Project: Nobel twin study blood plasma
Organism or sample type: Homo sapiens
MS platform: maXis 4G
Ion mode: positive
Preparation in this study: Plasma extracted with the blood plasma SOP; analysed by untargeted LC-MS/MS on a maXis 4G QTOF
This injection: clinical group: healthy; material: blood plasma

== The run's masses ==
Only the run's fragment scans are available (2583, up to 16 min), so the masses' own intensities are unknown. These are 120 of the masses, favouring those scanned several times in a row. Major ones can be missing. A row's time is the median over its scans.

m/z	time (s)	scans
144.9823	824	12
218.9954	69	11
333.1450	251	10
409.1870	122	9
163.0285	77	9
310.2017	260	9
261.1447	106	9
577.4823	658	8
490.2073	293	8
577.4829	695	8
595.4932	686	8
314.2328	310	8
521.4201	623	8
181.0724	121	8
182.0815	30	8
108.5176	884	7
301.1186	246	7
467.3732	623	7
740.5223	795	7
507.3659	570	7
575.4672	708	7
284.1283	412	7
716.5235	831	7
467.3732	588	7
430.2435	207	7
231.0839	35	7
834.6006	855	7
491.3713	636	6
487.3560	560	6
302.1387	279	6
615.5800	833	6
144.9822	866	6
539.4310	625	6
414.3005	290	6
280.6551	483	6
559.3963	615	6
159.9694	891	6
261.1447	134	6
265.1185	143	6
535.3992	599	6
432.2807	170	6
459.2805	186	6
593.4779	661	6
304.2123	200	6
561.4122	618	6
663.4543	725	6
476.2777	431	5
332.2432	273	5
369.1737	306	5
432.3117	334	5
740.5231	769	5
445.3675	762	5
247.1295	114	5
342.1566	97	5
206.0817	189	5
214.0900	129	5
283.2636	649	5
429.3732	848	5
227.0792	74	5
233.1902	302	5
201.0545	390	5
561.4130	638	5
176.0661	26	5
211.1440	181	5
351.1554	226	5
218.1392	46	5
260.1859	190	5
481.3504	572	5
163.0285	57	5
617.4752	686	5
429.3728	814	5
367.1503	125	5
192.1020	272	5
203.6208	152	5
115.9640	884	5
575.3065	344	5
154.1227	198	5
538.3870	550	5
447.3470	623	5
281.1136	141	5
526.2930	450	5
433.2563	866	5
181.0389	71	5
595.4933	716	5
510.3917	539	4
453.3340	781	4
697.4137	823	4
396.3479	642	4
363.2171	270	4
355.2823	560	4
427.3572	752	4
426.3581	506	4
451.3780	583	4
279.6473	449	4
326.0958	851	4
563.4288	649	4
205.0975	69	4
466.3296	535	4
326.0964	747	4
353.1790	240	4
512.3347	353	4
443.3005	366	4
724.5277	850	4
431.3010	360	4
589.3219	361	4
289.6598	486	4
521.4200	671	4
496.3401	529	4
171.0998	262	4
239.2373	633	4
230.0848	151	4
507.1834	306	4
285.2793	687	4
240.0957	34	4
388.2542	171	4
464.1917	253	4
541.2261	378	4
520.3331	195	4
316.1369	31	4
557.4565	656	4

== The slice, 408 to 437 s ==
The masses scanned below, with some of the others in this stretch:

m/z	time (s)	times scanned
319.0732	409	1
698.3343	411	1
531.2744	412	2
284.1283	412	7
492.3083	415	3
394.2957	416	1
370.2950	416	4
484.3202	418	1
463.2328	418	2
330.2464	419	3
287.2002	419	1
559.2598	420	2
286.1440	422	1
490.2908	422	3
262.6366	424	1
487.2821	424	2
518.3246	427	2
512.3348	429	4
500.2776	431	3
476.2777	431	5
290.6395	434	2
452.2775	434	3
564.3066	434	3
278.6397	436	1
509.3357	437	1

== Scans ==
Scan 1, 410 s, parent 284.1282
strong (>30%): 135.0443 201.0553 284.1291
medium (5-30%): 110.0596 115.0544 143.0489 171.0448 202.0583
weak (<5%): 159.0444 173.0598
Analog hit: Piperyline | O=C(C=CC=Cc1ccc2c(c1)OCO2)N1CCCC1 | [M+H]+ | delta +12.0000 | +C. (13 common, 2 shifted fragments) Likely C17H17NO3, observed as [M+H]+.
Annotated peaks:
- 110.0596 = C6H8NO+ (C11H10O2 lost)
- 115.0544 = C9H7+ (C8H11NO3 lost)
- 135.0443 = C8H7O2+ (C9H11NO lost)
- 143.0489 = C10H7O+ (C7H11NO2 lost)
- 159.0444 = C10H7O2+ (C7H11NO lost)
- 171.0448 = C11H7O2+ (C6H11NO lost)
- 173.0598 = C11H9O2+ (C6H9NO lost)
- 201.0553 = C12H9O3+ (C5H9N lost)
- 284.1291 = C17H18NO3+ (precursor)

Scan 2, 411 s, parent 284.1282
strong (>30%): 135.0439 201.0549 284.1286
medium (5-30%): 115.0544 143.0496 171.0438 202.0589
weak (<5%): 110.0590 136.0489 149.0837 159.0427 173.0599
Level 3: related to the [M+H]+ ion of Piperyline, O=C(C=CC=Cc1ccc2c(c1)OCO2)N1CCCC1, with +C (+12.0000 Da). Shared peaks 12, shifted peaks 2. Formula C17H17NO3, [M+H]+.
Annotated peaks:
- 115.0544 = C9H7+ (C8H11NO3 lost)
- 135.0439 = C8H7O2+ (C9H11NO lost)
- 143.0496 = C10H7O+ (C7H11NO2 lost)
- 171.0438 = C11H7O2+ (C6H11NO lost)
- 173.0599 = C11H9O2+ (C6H9NO lost)
- 201.0549 = C12H9O3+ (C5H9N lost)
- 284.1286 = C17H18NO3+ (precursor)

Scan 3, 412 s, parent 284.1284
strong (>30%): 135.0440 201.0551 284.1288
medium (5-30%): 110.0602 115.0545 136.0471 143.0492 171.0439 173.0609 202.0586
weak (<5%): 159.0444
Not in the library, but it fragments like Piperyline (O=C(C=CC=Cc1ccc2c(c1)OCO2)N1CCCC1) offset by +12.0000 = +C. 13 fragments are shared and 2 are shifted. Formula C17H17NO3, [M+H]+.
Annotated peaks:
- 110.0602 = C6H8NO+ (C11H10O2 lost)
- 115.0545 = C9H7+ (C8H11NO3 lost)
- 135.0440 = C8H7O2+ (C9H11NO lost)
- 143.0492 = C10H7O+ (C7H11NO2 lost)
- 159.0444 = C10H7O2+ (C7H11NO lost)
- 171.0439 = C11H7O2+ (C6H11NO lost)
- 173.0609 = C11H9O2+ (C6H9NO lost)
- 201.0551 = C12H9O3+ (C5H9N lost)
- 284.1288 = C17H18NO3+ (precursor)

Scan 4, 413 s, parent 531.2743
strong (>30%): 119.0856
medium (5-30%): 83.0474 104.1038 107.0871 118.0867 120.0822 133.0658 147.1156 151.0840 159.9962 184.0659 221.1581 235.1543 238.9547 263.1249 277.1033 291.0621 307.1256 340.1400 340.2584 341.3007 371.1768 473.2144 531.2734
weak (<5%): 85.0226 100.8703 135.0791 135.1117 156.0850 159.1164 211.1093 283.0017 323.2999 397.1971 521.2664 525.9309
By mass alone: 119.0856 C9H11+, 118.0867 C5H12NO2+.

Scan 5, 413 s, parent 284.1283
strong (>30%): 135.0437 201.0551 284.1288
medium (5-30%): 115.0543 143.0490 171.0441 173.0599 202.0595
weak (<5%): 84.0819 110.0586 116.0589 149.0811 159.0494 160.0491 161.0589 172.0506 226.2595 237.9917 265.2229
The ion is C17H18NO3+. Estimated probability 1.00. Class: Benzodioxoles.
Annotated peaks:
- 115.0543 = C9H7+ (C8H11NO3 lost)
- 135.0437 = C8H7O2+ (C9H11NO lost)
- 143.0490 = C10H7O+ (C7H11NO2 lost)
- 171.0441 = C11H7O2+ (C6H11NO lost)
- 173.0599 = C11H9O2+ (C6H9NO lost)
- 201.0551 = C12H9O3+ (C5H9N lost)
- 284.1288 = C17H18NO3+ (precursor)

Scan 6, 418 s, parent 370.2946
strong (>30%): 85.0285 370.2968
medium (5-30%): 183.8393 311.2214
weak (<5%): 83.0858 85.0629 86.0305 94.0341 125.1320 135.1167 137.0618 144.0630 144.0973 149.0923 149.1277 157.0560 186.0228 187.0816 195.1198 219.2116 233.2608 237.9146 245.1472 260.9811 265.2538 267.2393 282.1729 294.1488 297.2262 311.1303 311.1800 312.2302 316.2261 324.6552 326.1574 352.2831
The ion is C21H40NO4+. Estimated probability 0.96.
Annotated peaks:
- 83.0858 = C6H11+
- 85.0285 = C4H5O2+
- 125.1320 = C9H17+
- 135.1167 = C10H15+
- 219.2116 = C16H27+ (C5H13NO4 lost)
- 265.2538 = C18H33O+ (C3H7NO3 lost)
- 311.2214 = C18H31O4+ (C3H9N lost)
- 370.2968 = C21H40NO4+ (precursor)

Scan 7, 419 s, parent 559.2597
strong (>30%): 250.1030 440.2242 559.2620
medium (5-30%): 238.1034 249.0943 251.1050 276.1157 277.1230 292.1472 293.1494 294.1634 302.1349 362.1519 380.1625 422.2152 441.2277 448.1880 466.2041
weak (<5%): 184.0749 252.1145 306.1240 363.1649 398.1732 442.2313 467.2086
Ion C33H36FN2O5+, likely [M+H]+ of C33H35FN2O5; structure open. Estimated probability 0.98. Class: Pyrroles.
Annotated peaks:
- 238.1034 = C16H13FN+
- 250.1030 = C17H13FN+
- 294.1634 = C17H23FO3+•
- 302.1349 = C21H17FN+
- 380.1625 = C23H24O5+•
- 422.2152 = C29H27FN2+•
- 466.2041 = C27H29FNO5+ (C6H7N lost)
- 559.2620 = C33H36FN2O5+ (precursor)

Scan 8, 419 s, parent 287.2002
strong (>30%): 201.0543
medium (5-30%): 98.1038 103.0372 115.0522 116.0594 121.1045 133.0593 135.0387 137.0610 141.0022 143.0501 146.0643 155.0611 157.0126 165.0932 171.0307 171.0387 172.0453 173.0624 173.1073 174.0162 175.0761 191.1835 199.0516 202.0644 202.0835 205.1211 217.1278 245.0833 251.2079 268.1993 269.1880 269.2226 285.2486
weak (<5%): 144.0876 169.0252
No confident match or formula.

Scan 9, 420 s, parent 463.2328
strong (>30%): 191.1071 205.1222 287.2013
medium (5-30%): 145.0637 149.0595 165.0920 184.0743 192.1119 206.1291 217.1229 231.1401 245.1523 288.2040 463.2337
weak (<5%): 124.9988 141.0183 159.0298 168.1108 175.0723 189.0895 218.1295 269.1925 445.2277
The ion is C25H35O8+. Estimated probability 0.97.
Annotated peaks:
- 141.0183 = C6H5O4+
- 149.0595 = C9H9O2+
- 159.0298 = C6H7O5+
- 165.0920 = C10H13O2+
- 191.1071 = C12H15O2+
- 205.1222 = C13H17O2+
- 217.1229 = C14H17O2+
- 287.2013 = C19H27O2+ (C6H8O6 lost)
- 463.2337 = C25H35O8+ (precursor)

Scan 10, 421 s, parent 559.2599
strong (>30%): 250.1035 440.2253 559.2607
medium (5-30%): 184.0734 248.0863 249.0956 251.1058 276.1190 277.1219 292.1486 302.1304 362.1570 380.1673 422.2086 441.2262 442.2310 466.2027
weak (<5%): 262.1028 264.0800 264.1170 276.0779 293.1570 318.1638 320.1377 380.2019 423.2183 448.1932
Ion C33H36FN2O5+, likely [M+H]+ of C33H35FN2O5; structure open. Estimated probability 0.97. Class: Pyrroles.
Annotated peaks:
- 250.1035 = C17H13FN+
- 262.1028 = C18H13FN+
- 276.1190 = C19H15FN+
- 277.1219 = C19H17O2+
- 380.1673 = C23H23FNO3+ (C10H13NO2 lost)
- 422.2086 = C26H30O5+•
- 559.2607 = C33H36FN2O5+ (precursor)

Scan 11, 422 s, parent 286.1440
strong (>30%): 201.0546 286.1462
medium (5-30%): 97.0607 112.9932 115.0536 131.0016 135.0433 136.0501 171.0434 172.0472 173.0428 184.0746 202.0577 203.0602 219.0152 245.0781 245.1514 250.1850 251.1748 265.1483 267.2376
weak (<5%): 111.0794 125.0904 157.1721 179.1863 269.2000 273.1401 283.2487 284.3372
By mass alone: 136.0501 C6H6N3O+. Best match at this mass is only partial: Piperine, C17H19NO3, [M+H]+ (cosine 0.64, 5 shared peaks).

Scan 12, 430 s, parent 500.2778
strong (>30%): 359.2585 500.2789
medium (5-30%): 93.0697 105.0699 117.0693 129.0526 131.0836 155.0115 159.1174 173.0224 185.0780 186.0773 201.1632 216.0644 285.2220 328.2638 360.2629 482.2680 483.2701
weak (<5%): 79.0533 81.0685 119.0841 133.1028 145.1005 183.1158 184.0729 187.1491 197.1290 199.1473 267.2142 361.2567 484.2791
Lipid: LPE 20:5 (C25H42NO7P, [M+H]+). Double-bond position and branching are not determined.
Annotated peaks:
- 93.0697 = C7H9+
- 105.0699 = C8H9+
- 117.0693 = C9H9+
- 145.1005 = C11H13+
- 155.0115 = C3H8O5P+
- 159.1174 = C12H15+
- 186.0773 = C8H12NO4+
- 201.1632 = C15H21+
- 285.2220 = C20H29O+
- 328.2638 = C22H34NO+ (C3H9O6P lost)
- 359.2585 = C23H35O3+ (C2H8NO4P lost)
- 482.2680 = C25H41NO6P+ (H2O lost)
- 500.2789 = C25H43NO7P+ (precursor)

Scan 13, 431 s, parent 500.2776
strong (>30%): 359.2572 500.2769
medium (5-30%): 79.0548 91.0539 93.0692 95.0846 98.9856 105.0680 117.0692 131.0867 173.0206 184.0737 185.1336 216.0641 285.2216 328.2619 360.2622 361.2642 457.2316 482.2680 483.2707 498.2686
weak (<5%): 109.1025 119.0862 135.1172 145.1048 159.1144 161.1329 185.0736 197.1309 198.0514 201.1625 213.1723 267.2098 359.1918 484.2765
The ion is C25H43NO7P+. Estimated probability 0.99. Class: Glycerophospholipids.
Annotated peaks:
- 79.0548 = C6H7+
- 91.0539 = C7H7+
- 93.0692 = C7H9+
- 117.0692 = C9H9+
- 119.0862 = C9H11+
- 135.1172 = C10H15+
- 161.1329 = C12H17+
- 173.0206 = C3H10O6P+
- 184.0737 = C5H15NO4P+
- 185.1336 = C14H17+
- 197.1309 = C8H22O3P+
- 216.0641 = C5H15NO6P+
- 285.2216 = C20H29O+
- 359.2572 = C23H35O3+ (C2H8NO4P lost)
- 482.2680 = C25H41NO6P+ (H2O lost)
- 500.2769 = C25H43NO7P+ (precursor)

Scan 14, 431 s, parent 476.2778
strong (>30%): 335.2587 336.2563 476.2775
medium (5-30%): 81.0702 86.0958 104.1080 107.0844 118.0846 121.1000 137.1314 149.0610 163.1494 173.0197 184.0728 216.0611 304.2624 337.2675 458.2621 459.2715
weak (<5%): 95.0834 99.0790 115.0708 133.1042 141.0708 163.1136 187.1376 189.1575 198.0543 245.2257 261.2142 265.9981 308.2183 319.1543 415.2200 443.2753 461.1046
The ion is C23H43NO7P+. Estimated probability 0.96. Class: Glycerophospholipids.
Annotated peaks:
- 81.0702 = C6H9+
- 86.0958 = C5H12N+
- 104.1080 = C5H14NO+
- 184.0728 = C5H15NO4P+
- 335.2587 = C21H35O3+ (C2H8NO4P lost)
- 476.2775 = C23H43NO7P+ (precursor)

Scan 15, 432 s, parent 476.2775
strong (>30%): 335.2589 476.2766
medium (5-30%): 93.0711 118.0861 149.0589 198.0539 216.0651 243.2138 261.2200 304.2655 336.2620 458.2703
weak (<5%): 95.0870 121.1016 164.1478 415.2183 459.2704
Level 3: LPE 18:3 | C23H42NO7P | [M+H]+. Double-bond position and branching are not determined.
Annotated peaks:
- 118.0861 = C5H12NO2+
- 149.0589 = C9H9O2+
- 216.0651 = C12H10NO3+
- 335.2589 = C21H35O3+ (C2H8NO4P lost)
- 476.2766 = C23H43NO7P+ (precursor)

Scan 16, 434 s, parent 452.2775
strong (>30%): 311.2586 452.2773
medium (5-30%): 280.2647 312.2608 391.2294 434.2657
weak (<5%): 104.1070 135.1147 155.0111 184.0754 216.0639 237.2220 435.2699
Level 3: LPE 16:1 | C21H42NO7P | [M+H]+.
Annotated peaks:
- 280.2647 = C18H34NO+ (C3H9O6P lost)
- 311.2586 = C19H35O3+ (C2H8NO4P lost)
- 434.2657 = C21H41NO6P+ (H2O lost)
- 452.2773 = C21H43NO7P+ (precursor)

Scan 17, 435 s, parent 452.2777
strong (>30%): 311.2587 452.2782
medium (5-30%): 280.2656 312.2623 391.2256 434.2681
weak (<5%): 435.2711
Lipid: LPE 16:1 (C21H42NO7P, [M+H]+).
Annotated peaks:
- 311.2587 = C19H35O3+ (C2H8NO4P lost)
- 391.2256 = C19H36O6P+ (C2H7NO lost)
- 434.2681 = C21H41NO6P+ (H2O lost)
- 452.2782 = C21H43NO7P+ (precursor)

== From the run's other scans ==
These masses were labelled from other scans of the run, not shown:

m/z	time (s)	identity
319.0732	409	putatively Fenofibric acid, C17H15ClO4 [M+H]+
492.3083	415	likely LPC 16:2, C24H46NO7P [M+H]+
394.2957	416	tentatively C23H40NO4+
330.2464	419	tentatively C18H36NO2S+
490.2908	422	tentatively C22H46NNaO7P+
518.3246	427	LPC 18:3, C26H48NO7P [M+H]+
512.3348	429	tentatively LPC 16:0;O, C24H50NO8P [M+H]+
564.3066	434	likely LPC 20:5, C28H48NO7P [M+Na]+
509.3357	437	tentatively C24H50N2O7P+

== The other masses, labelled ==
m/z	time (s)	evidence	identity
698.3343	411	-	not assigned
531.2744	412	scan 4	not assigned
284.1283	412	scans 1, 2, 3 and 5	probably C17H17NO3 [M+H]+
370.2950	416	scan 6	C21H40NO4+
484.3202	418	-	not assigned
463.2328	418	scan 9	C25H35O8+
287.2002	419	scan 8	not assigned
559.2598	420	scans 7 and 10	probably C33H35FN2O5 [M+H]+
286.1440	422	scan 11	not assigned
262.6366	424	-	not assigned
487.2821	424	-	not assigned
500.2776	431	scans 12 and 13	LPE 20:5, C25H42NO7P [M+H]+
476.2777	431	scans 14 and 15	LPE 18:3, C23H42NO7P [M+H]+
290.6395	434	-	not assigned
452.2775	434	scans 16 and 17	LPE 16:1, C21H42NO7P [M+H]+
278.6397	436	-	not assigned